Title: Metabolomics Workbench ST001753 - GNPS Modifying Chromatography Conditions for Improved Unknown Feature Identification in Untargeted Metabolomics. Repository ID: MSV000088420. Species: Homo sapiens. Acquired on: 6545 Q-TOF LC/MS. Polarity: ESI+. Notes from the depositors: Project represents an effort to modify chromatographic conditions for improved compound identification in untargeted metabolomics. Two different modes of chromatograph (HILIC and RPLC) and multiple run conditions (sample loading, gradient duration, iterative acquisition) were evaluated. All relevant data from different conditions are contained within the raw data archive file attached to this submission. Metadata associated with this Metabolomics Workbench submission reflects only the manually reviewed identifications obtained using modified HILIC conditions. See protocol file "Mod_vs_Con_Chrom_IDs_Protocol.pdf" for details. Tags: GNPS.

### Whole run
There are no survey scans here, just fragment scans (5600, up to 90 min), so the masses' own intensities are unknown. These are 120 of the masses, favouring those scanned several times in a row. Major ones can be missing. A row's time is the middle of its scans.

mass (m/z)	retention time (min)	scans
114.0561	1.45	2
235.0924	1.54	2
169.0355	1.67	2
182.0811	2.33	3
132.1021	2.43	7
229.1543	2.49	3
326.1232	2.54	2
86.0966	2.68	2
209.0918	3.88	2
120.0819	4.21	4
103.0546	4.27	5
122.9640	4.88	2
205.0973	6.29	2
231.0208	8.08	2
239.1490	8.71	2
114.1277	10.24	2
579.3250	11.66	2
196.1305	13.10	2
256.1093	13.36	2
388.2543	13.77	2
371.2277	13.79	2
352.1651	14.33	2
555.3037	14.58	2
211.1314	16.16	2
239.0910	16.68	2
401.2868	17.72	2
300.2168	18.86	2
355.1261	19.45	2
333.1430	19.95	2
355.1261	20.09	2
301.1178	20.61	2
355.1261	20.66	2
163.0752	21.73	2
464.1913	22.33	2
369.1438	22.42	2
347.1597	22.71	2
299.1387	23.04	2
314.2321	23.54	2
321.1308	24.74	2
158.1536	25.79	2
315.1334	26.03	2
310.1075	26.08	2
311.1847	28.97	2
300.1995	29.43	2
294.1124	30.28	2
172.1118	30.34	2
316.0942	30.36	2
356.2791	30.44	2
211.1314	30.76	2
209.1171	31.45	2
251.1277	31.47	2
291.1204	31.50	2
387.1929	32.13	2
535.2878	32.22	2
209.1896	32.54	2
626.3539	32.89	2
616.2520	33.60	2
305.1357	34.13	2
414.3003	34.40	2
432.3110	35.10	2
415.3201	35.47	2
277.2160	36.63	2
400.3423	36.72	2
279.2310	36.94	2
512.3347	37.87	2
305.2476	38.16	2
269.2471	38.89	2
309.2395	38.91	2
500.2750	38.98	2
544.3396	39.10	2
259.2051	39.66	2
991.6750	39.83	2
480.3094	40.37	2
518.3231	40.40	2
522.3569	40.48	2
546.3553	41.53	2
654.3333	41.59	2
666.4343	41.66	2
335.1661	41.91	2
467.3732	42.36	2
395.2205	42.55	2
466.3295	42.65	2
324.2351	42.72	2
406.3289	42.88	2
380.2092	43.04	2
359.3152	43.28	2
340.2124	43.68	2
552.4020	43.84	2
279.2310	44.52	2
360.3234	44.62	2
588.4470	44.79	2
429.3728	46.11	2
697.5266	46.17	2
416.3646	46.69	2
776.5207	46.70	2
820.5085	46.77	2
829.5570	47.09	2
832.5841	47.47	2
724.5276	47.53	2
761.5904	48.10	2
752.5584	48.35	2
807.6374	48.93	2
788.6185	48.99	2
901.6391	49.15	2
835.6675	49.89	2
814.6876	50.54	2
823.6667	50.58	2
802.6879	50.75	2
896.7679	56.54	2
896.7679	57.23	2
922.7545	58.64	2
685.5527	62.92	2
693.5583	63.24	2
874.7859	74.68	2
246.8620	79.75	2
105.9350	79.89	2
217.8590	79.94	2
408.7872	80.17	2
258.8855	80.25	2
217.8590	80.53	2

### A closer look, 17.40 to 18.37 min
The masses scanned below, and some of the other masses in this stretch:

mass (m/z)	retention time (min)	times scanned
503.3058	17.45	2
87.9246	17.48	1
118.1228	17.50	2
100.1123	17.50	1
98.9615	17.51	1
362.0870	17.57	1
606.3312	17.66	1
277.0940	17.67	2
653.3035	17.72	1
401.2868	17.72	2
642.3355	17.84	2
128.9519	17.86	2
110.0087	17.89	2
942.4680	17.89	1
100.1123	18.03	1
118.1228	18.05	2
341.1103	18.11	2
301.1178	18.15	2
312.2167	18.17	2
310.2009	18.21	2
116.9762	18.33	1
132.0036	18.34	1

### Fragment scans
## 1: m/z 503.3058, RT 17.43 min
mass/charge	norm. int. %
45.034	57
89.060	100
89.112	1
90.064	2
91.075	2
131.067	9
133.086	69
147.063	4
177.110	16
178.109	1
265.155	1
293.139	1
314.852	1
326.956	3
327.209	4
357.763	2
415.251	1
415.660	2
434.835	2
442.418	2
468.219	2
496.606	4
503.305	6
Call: Likely undecaethylene glycol, OCCOCCOCCOCCOCCOCCOCCOCCOCCOCCOCCO (C22H46O12, [M+H]+). Likely class: Organooxygen compounds.
Chance of each structure for C22H46O12 [M+H]+:
undecaethylene glycol, OCCOCCOCCOCCOCCOCCOCCOCCOCCOCCOCCO (78%)
something else (22%)
Assigned peaks:
45.034 = C2H5O+
89.060 = C4H9O2+ (*CCOCCO)
133.086 = C6H13O3+ (*CCOCCOCCO)
503.305 = precursor

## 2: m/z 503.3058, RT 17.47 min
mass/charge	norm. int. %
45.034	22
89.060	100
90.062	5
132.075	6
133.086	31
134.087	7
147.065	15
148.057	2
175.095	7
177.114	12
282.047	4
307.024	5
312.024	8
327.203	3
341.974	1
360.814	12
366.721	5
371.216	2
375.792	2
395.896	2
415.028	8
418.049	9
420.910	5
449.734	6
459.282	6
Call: Tentative composition C22H47O12+. Another ion of the same compound would help confirm this.
Assigned peaks:
45.034 = C2H5O+
89.060 = C4H9O2+
133.086 = C6H13O3+
147.065 = C6H11O4+
175.095 = C8H15O4+
459.282 = C20H43O11+ (loss of C2H4O)

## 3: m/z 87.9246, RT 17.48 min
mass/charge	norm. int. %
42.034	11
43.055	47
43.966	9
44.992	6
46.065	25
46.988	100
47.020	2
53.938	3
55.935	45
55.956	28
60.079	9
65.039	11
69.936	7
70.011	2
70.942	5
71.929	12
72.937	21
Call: Reads as inorganic or metal-containing ion.

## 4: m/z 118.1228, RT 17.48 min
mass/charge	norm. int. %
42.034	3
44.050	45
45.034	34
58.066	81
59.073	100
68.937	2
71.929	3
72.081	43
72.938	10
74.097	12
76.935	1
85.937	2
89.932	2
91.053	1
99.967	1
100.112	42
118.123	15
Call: Likely N,N-Diethylethanolamine, CCN(CC)CCO (C6H15NO, [M+H]+). Likely class: Organonitrogen compounds.
Chance of each structure for C6H15NO [M+H]+:
N,N-Diethylethanolamine, CCN(CC)CCO (80%)
something else (20%)
Assigned peaks:
44.050 = C2H6N+ (loss of C4H10O)
45.034 = C2H5O+ (loss of C4H11N)
58.066 = C3H8N+ (loss of C3H8O)
72.081 = C4H10N+ (loss of C2H6O)
74.097 = C4H12N+ (loss of C2H4O)
100.112 = C6H14N+ (loss of H2O)
118.123 = precursor

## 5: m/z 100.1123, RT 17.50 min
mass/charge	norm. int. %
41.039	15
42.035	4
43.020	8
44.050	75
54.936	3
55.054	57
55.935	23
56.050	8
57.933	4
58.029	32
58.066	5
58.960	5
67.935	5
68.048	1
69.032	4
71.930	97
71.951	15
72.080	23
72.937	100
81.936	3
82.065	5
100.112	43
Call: C6H14N+; most likely C6H13N as [M+H]+. No structure assigned. Much of the strong signal is not assigned to this ion.

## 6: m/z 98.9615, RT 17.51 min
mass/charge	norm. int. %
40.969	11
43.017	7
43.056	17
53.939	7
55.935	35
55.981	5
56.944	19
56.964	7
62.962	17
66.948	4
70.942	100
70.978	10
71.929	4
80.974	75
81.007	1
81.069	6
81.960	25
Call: Reads as inorganic or metal-containing ion.

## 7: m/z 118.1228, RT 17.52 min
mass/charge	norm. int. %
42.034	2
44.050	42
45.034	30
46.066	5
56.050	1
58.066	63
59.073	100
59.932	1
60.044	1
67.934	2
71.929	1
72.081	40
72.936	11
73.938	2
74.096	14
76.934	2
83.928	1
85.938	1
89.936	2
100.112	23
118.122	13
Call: Likely N,N-Diethylethanolamine, CCN(CC)CCO (C6H15NO, [M+H]+). Likely class: Organonitrogen compounds.
Chance of each structure for C6H15NO [M+H]+:
N,N-Diethylethanolamine, CCN(CC)CCO (80%)
something else (20%)
Assigned peaks:
44.050 = C2H6N+ (loss of C4H10O)
45.034 = C2H5O+ (loss of C4H11N)
46.066 = C2H8N+ (loss of C4H8O)
58.066 = C3H8N+ (loss of C3H8O)
72.081 = C4H10N+ (loss of C2H6O)
74.096 = C4H12N+ (loss of C2H4O)
100.112 = C6H14N+ (loss of H2O)
118.122 = precursor

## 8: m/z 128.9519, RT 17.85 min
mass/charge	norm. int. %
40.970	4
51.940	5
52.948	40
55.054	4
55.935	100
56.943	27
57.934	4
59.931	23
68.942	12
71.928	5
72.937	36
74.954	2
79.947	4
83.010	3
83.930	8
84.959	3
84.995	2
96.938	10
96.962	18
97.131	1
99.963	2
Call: Reads as inorganic or metal-containing ion.

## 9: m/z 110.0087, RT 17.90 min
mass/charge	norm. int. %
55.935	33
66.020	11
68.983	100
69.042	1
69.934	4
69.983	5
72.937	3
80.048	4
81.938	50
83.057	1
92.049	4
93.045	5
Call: Reads as inorganic or metal-containing ion.

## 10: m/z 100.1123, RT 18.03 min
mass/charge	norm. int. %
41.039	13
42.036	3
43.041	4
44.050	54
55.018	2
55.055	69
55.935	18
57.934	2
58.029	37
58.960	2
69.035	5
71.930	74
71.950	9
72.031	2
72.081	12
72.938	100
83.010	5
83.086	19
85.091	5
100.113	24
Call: C6H14N+; most likely C6H13N as [M+H]+. No structure assigned.

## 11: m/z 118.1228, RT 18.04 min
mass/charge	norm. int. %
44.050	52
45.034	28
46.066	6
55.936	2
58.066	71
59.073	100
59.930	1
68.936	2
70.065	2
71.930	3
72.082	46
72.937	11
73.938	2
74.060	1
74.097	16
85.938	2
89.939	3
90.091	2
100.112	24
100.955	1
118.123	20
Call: Likely N,N-Diethylethanolamine, CCN(CC)CCO (C6H15NO, [M+H]+).
Chance of each structure for C6H15NO [M+H]+:
N,N-Diethylethanolamine, CCN(CC)CCO (80%)
something else (20%)
Assigned peaks:
44.050 = C2H6N+ (loss of C4H10O)
45.034 = C2H5O+ (loss of C4H11N)
46.066 = C2H8N+ (loss of C4H8O)
58.066 = C3H8N+ (loss of C3H8O)
72.082 = C4H10N+ (loss of C2H6O)
74.097 = C4H12N+ (loss of C2H4O)
100.112 = C6H14N+ (loss of H2O)
118.123 = precursor

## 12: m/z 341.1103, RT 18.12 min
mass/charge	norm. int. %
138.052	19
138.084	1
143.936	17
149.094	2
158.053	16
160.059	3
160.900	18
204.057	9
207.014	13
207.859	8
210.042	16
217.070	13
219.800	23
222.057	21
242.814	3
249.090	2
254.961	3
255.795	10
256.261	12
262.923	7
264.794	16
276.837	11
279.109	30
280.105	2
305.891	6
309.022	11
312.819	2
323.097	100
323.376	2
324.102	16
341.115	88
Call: Formula candidates: C16H16F3N2O3+ 0.94. Top candidate: [M+H]+ of C16H15F3N2O3. Assuming C16H16F3N2O3+: assigned ions: 323.097 C16H14F3N2O2+, 279.109 C15H14F3N2+, 222.057 C11H9FNO3+, 138.052 C5H7F3N+. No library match.

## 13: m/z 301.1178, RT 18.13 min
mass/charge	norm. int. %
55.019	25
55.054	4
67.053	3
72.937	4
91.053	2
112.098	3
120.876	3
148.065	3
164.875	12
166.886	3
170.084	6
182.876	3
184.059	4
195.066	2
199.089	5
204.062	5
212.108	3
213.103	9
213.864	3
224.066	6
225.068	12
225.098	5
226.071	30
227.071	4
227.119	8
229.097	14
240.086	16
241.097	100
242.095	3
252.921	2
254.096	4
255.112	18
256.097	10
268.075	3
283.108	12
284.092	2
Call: C16H17N2O4+; most likely C16H16N2O4 as [M+H]+. No structure assigned.
Assigned peaks:
184.059 = C8H10NO4+ (loss of C8H7N)
213.103 = C13H13N2O+ (loss of C3H4O3)
227.071 = C14H11O3+ (loss of C2H6N2O)
227.119 = C14H15N2O+ (loss of C2H2O3)
229.097 = C13H13N2O2+ (loss of C3H4O2)
241.097 = C14H13N2O2+ (loss of C2H4O2)
255.112 = C15H15N2O2+ (loss of CH2O2)
256.097 = C15H14NO3+ (loss of CH3NO)
283.108 = C16H15N2O3+ (loss of H2O)

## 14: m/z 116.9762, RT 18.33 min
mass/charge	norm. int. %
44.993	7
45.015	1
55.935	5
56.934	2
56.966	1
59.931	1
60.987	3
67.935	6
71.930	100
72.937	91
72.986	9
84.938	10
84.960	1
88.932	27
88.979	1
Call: Reads as inorganic or metal-containing ion.

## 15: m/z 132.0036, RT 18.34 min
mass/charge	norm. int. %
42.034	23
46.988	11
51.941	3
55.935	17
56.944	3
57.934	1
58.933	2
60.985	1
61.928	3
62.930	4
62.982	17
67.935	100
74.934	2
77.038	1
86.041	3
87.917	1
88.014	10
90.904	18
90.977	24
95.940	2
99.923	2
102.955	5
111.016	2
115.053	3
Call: Reads as inorganic or metal-containing ion.

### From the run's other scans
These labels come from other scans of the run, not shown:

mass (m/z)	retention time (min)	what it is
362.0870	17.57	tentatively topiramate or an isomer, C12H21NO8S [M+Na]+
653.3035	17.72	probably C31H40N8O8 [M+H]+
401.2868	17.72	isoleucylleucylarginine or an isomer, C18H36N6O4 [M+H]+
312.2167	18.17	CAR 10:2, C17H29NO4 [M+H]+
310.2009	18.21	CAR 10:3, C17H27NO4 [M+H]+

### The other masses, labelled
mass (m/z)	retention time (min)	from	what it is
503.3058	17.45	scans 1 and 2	likely undecaethylene glycol, C22H46O12 [M+H]+, usually a lab contaminant
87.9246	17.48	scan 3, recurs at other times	probably an inorganic or metal-containing ion (perhaps background, or a peak's tail)
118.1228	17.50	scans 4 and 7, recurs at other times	likely N,N-Diethylethanolamine, C6H15NO [M+H]+, usually a lab contaminant (perhaps background, or a peak's tail)
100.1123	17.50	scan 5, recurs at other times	probably C6H13N [M+H]+ (the spectrum may be mixed) (perhaps background, or a peak's tail)
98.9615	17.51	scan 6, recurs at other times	probably an inorganic or metal-containing ion (perhaps background, or a peak's tail)
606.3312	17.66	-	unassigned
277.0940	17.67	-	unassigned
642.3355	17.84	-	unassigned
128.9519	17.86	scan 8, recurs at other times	probably an inorganic or metal-containing ion (perhaps background, or a peak's tail)
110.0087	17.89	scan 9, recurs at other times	probably an inorganic or metal-containing ion (perhaps background, or a peak's tail)
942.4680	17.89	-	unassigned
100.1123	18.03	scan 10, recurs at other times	probably C6H13N [M+H]+ (perhaps background, or a peak's tail)
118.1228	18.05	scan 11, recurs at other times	likely N,N-Diethylethanolamine, C6H15NO [M+H]+, usually a lab contaminant (perhaps background, or a peak's tail)
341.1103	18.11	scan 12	unassigned
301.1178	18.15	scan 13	probably C16H16N2O4 [M+H]+
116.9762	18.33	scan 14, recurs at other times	probably an inorganic or metal-containing ion (perhaps background, or a peak's tail)
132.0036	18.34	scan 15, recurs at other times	probably an inorganic or metal-containing ion (perhaps background, or a peak's tail)